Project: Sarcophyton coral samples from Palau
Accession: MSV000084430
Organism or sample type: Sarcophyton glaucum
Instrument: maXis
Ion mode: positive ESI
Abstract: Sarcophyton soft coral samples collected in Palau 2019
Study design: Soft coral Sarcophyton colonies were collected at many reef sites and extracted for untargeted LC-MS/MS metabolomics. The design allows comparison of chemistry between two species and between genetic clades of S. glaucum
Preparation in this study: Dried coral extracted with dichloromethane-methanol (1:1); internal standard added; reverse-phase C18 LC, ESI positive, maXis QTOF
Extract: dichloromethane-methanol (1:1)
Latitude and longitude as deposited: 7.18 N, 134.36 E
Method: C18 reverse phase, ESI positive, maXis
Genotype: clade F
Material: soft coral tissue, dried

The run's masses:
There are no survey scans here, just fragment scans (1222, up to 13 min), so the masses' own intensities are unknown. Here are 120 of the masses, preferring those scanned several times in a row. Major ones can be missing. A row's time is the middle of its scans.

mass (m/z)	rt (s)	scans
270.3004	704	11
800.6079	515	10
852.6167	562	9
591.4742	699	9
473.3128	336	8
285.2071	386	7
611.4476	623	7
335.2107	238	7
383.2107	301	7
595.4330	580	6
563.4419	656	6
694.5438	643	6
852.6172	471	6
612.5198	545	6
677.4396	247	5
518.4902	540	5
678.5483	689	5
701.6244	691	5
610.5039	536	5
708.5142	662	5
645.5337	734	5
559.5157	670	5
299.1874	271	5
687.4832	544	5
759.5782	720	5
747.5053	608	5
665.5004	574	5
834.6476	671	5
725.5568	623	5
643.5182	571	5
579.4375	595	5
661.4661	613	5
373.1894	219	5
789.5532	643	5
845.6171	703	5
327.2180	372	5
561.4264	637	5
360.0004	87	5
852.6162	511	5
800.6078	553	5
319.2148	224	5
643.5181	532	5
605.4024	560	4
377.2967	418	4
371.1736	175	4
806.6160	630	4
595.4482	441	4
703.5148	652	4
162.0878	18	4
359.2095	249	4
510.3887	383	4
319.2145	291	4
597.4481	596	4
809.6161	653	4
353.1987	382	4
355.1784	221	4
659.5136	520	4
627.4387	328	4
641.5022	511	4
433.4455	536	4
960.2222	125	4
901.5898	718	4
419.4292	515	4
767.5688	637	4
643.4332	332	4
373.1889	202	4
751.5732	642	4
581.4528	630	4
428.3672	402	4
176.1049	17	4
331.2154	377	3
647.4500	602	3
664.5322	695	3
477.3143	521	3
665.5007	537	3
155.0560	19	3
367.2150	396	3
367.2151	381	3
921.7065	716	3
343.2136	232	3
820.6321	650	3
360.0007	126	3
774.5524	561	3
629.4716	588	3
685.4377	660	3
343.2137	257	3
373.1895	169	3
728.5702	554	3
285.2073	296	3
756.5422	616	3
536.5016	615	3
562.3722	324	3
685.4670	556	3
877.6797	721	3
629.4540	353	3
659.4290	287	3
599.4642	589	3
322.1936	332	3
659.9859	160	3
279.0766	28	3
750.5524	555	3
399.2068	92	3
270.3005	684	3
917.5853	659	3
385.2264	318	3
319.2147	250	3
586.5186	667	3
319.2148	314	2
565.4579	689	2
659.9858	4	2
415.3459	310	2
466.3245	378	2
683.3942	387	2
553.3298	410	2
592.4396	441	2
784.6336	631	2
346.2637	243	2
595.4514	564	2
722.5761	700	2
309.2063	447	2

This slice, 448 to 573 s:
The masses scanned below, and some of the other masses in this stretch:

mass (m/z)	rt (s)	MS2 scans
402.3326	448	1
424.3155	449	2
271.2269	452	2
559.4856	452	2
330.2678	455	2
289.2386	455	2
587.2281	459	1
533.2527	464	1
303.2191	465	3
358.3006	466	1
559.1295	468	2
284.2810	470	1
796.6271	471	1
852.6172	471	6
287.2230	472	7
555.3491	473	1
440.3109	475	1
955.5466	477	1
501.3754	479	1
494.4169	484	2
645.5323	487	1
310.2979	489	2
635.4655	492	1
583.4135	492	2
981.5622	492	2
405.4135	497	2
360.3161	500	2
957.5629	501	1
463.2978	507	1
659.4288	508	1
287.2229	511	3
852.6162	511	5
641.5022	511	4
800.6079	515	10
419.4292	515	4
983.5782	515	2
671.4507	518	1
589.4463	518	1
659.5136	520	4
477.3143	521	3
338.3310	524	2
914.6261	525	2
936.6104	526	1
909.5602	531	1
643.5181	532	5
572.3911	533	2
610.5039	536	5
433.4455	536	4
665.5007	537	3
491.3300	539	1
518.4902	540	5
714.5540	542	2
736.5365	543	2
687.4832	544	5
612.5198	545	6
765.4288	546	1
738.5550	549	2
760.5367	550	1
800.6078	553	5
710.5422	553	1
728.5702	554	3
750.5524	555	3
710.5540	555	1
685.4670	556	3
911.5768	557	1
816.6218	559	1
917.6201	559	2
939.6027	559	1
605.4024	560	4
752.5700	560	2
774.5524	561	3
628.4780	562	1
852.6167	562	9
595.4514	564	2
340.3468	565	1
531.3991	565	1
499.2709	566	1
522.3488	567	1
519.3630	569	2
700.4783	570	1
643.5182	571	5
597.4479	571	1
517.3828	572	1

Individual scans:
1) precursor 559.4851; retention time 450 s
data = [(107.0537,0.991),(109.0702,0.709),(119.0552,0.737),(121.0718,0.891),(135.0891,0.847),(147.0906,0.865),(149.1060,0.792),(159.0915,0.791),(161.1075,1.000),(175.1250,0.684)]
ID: Small ions: 161.1075 C10H13N2+, 159.0915 C10H11N2+. Commonly read as 159.0915 (tryptophan immonium), though other structures fit.

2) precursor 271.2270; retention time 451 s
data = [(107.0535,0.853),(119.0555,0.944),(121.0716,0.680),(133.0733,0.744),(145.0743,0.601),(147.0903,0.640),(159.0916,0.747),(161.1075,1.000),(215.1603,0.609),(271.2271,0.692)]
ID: Unknown.

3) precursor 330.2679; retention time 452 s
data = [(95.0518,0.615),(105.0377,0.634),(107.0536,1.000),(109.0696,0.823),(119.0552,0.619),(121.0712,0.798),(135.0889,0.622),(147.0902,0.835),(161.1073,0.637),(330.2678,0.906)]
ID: Unassigned.

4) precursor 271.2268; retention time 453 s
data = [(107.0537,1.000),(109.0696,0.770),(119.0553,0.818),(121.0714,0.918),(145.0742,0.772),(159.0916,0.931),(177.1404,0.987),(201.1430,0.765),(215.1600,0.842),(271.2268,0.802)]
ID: No confident match or formula.

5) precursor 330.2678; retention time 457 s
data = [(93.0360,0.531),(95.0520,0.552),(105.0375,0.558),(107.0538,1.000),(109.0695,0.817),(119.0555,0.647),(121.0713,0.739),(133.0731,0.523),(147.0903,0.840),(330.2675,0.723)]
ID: Unknown.

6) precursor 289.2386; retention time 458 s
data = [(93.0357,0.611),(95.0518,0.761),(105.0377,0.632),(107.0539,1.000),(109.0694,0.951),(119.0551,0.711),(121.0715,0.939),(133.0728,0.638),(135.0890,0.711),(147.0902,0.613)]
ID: No confident match or formula.

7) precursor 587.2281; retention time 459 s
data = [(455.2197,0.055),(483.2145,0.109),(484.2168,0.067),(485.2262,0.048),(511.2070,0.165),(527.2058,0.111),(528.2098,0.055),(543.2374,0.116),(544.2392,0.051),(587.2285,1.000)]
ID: Neutral losses: CO2 to 543.2374, C2H4O2 to 527.2058.

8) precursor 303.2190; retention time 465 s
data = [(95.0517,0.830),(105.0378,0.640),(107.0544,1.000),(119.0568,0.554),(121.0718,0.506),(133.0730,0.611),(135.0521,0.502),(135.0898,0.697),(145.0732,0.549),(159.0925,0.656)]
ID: No confident match or formula.

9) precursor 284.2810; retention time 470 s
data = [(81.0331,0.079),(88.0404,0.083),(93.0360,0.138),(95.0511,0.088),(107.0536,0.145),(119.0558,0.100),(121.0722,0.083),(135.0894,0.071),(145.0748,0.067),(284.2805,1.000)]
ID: Small ions: 81.0331 C5H5O+.

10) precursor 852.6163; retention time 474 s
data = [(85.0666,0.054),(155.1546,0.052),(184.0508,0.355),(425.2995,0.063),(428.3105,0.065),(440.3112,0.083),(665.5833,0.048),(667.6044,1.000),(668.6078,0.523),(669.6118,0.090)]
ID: Ion formula probably C48H87NO9P+. Estimated probability 0.52.
Peak formulas, by exact mass: 665.5833 C38H82O6P+ | 667.6044 C45H79O3+ | 668.6078 C45H80O3+•

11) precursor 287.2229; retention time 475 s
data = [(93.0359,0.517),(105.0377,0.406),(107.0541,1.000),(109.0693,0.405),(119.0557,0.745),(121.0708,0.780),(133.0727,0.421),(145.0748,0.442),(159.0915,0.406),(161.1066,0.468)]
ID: Small ions: 159.0915 C10H11N2+. Commonly read as 159.0915 (tryptophan immonium), though other structures fit.

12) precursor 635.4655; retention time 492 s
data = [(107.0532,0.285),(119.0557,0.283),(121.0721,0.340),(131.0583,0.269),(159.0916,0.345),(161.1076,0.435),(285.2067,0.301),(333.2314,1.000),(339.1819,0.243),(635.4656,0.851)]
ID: Small ions: 161.1076 C10H13N2+, 159.0916 C10H11N2+. Commonly read as 159.0916 (tryptophan immonium), though other structures fit.

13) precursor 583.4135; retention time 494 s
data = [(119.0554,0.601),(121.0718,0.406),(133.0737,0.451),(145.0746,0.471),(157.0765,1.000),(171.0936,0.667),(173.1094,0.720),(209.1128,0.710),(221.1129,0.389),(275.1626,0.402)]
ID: Small ions: 157.0765 C10H9N2+.

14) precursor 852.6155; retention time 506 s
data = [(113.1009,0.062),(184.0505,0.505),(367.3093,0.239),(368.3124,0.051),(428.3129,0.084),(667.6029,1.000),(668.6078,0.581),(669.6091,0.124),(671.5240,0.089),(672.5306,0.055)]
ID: Ion formula probably C48H87NO9P+. Estimated probability 0.52.
Peak formulas, by exact mass: 428.3129 C20H47NO6P+ | 667.6029 C45H79O3+ | 668.6078 C45H80O3+• | 672.5306 C38H75NO6P+

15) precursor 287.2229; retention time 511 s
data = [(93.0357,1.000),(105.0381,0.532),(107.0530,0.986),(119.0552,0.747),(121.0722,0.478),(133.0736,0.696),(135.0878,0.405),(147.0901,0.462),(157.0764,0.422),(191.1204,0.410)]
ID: Small ions: 157.0764 C10H9N2+.

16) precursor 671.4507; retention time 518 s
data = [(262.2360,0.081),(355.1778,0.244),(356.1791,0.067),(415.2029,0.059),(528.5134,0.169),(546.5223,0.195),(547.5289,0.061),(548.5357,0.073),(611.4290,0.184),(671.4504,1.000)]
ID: Neutral losses: C2H4O2 to 611.4290.

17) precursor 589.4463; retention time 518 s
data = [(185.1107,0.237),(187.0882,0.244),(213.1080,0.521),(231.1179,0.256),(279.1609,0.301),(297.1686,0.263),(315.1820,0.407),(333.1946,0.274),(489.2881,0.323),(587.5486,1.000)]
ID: No annotation.

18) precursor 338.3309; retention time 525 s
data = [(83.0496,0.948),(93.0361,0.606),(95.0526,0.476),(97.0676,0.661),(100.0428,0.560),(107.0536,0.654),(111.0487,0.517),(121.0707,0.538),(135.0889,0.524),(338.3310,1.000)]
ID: Small ions: 83.0496 C5H7O+.

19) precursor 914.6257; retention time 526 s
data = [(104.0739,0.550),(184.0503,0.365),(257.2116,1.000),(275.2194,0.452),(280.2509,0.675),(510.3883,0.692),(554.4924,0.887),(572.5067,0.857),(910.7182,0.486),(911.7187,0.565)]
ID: Unassigned.

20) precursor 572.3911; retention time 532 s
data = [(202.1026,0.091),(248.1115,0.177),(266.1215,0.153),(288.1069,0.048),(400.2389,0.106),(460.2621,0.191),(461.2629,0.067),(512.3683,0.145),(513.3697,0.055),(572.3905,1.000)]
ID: Neutral losses: C2H4O2 to 512.3683.

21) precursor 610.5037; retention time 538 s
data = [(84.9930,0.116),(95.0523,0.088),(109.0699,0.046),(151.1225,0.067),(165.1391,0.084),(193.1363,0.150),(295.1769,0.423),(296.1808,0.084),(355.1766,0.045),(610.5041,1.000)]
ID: Small ions: 165.1391 C10H17N2+, 151.1225 C9H15N2+.

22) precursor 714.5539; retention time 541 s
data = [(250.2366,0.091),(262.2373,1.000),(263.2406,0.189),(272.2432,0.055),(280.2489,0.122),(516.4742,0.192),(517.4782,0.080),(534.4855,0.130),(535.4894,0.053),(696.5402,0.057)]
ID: Tentatively the lipid HexCer 34:2;O3 (C40H75NO9, [M+H]+). Estimated probability 0.51.
Peak formulas, by exact mass: 262.2373 C14H32NO3+ | 696.5402 C40H74NO8+ (H2O lost)

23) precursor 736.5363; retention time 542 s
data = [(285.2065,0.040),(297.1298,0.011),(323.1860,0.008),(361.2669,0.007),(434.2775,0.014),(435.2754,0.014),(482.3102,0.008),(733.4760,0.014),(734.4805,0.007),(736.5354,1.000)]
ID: Elutes with scan 22, and together they fit one molecule, C40H75NO9, as [M+H]+ there and [M+Na]+ here. Likely the lipid HexCer 34:2;O3 (C40H75NO9, [M+Na]+). This ion alone may not settle the call. Estimated probability 0.77.
Peak formulas, by exact mass: 285.2065 C16H29O4+ | 297.1298 C13H22NaO6+ | 323.1860 C18H27O5+ | 736.5354 C40H75NNaO9+ (precursor)

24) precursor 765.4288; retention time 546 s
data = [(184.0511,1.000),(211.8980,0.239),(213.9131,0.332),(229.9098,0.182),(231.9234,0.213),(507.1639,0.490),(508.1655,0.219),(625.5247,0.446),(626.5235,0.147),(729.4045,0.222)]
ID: Neutral losses: 2 H2O to 729.4045.

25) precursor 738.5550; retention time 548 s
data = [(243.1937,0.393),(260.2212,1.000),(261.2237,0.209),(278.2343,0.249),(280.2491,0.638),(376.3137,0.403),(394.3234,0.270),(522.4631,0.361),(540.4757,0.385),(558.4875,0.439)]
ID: Unknown.

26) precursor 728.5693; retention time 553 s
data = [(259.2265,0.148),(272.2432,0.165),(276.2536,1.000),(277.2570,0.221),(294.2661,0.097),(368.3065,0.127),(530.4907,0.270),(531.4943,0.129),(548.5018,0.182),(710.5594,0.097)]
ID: Likely the lipid HexCer 35:2;O3 (C41H77NO9, [M+H]+). This scan alone may not settle the call. Estimated probability 0.82.
Peak formulas, by exact mass: 259.2265 C15H31O3+ | 276.2536 C15H34NO3+ | 368.3065 C26H40O+• | 548.5018 C35H66NO3+

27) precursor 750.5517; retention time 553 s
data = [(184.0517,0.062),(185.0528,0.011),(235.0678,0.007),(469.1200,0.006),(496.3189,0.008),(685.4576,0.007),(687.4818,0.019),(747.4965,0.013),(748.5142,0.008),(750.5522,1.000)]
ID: Elutes with scan 26, and the two masses fit one molecule, C41H77NO9, as [M+H]+ there and [M+Na]+ here. Likely the lipid HexCer 35:2;O3 (C41H77NO9, [M+Na]+). This ion alone may not settle the call. Estimated probability 0.72.
Peak formulas, by exact mass: 184.0517 C12H8O2+• | 750.5522 C41H77NNaO9+ (precursor)

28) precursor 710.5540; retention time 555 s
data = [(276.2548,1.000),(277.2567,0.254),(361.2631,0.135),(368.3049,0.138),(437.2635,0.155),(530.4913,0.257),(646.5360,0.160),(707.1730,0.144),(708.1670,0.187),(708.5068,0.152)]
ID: Neutral losses: CH2O2 + H2O to 646.5360.

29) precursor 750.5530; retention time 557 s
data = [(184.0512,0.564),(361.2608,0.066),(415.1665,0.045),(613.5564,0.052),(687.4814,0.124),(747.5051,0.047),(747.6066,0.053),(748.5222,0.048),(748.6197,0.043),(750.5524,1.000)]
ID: Elutes with scan 26, and the two masses fit one molecule, C41H77NO9, as [M+H]+ there and [M+Na]+ here. Likely the lipid HexCer 35:2;O3 (C41H77NO9, [M+Na]+). This ion alone may not settle the call. Estimated probability 0.77.
Peak formulas, by exact mass: 184.0512 C12H8O2+• | 361.2608 C22H35NO3+• | 750.5524 C41H77NNaO9+ (precursor)

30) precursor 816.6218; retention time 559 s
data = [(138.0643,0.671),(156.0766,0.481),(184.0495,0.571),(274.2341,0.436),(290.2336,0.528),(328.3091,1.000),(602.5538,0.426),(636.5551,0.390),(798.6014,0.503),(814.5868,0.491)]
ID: Neutral losses: C6H12O6 to 636.5551. Small ions: 156.0766 C6H10N3O2+.

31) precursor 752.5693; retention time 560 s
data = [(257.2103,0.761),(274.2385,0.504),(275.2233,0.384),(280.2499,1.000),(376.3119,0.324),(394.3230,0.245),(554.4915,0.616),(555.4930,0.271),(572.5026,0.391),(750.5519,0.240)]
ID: Neutral losses: C6H12O6 to 572.5026.

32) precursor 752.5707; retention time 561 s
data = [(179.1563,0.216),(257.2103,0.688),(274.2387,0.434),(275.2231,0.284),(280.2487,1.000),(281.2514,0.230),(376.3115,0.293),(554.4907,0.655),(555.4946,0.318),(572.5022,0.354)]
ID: Unassigned.

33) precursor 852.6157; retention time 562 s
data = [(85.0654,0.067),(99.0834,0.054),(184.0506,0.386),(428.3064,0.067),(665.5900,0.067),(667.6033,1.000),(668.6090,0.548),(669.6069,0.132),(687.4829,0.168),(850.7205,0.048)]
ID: Ion formula probably C48H87NO9P+. Estimated probability 0.52.
Peak formulas, by exact mass: 85.0654 C5H9O+ | 667.6033 C45H79O3+ | 668.6090 C41H83NO3P+

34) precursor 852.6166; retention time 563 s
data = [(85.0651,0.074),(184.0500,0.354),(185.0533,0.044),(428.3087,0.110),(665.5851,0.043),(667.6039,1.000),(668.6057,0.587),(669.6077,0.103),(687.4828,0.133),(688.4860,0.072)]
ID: Ion formula probably C48H87NO9P+. Estimated probability 0.52.
Peak formulas, by exact mass: 85.0651 C5H9O+ | 667.6039 C45H79O3+

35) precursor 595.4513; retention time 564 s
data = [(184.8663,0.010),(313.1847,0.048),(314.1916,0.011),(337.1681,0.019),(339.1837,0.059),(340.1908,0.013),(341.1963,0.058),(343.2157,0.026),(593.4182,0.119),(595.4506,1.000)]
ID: Unassigned.

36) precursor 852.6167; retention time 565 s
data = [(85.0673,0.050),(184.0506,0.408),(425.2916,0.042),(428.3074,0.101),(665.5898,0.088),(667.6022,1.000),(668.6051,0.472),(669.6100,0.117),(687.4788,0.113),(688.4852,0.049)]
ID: Ion formula probably C48H87NO9P+.

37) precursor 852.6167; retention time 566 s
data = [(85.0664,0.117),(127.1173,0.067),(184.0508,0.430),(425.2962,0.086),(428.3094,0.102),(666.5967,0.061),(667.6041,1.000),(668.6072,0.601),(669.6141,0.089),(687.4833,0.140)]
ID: Ion formula probably C48H87NO9P+.

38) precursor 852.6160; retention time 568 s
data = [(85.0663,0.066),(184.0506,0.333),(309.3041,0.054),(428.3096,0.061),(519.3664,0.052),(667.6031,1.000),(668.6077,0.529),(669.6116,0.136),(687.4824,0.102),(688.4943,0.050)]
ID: Ion formula probably C48H87NO9P+. Estimated probability 0.52.
Peak formulas, by exact mass: 519.3664 C31H51O6+ | 667.6031 C45H79O3+ | 668.6077 C45H80O3+•

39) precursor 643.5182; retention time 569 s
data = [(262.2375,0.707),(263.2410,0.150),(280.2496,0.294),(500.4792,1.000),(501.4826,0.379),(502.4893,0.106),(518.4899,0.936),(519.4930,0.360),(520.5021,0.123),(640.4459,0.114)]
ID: Ion formula probably C36H72N2O5P+. This ion alone may not settle the call.

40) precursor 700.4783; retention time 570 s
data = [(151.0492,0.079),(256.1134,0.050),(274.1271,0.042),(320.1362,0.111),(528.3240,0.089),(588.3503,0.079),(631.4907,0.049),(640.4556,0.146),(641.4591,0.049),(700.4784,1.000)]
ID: Neutral losses: C2H4O2 to 640.4556.

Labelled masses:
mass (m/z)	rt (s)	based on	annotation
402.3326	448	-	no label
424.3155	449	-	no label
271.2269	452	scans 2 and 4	no label
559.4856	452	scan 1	no label
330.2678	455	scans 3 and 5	no label
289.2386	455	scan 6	no label
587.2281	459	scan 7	no label
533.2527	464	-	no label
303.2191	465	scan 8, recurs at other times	no label (perhaps background, or a peak's tail)
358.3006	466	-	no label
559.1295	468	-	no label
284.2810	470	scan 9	no label
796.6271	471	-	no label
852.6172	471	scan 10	tentatively C48H87NO9P+
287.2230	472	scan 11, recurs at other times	no label (perhaps background, or a peak's tail)
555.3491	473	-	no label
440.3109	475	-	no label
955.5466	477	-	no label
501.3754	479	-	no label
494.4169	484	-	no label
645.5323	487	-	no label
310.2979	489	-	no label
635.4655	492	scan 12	no label
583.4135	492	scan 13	no label
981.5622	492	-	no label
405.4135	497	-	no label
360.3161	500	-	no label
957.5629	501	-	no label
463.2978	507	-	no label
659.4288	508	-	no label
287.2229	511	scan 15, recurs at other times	no label (perhaps background, or a peak's tail)
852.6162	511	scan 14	tentatively C48H87NO9P+
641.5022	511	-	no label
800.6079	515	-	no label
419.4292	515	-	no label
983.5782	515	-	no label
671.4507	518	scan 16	no label
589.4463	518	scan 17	no label
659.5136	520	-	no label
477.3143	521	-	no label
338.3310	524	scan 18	no label
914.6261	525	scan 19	no label
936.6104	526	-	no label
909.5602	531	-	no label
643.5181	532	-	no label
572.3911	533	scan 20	no label
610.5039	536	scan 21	no label
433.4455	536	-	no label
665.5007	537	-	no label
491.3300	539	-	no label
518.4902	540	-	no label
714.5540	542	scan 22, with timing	probably [M+H]+ of the molecule that gives 736.5365 (likely HexCer 34:2;O3)
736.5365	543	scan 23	likely HexCer 34:2;O3, C40H75NO9 [M+Na]+
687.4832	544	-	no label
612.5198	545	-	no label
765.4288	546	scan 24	no label
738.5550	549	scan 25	no label
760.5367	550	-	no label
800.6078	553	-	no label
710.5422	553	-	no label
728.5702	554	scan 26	likely HexCer 35:2;O3, C41H77NO9 [M+H]+
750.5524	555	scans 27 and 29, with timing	probably [M+Na]+ of the molecule that gives 728.5702 (likely HexCer 35:2;O3)
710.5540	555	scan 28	no label
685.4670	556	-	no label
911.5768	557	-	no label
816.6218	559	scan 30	no label
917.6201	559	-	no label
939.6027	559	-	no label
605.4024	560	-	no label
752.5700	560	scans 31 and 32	no label
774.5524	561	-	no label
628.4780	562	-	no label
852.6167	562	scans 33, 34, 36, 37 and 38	tentatively C48H87NO9P+
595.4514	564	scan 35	no label
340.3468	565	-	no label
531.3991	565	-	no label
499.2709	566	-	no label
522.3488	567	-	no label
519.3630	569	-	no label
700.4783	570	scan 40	no label
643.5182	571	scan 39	tentatively C36H72N2O5P+
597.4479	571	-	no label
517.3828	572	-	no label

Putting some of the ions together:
- At 543 s, 2 masses probably come from one molecule, likely HexCer 34:2;O3 (C40H75NO9): 736.5365 [M+Na]+ and 714.5540 [M+H]+.
- At 554 s, 2 masses probably come from one molecule, likely HexCer 35:2;O3 (C41H77NO9): 728.5702 [M+H]+ and 750.5524 [M+Na]+.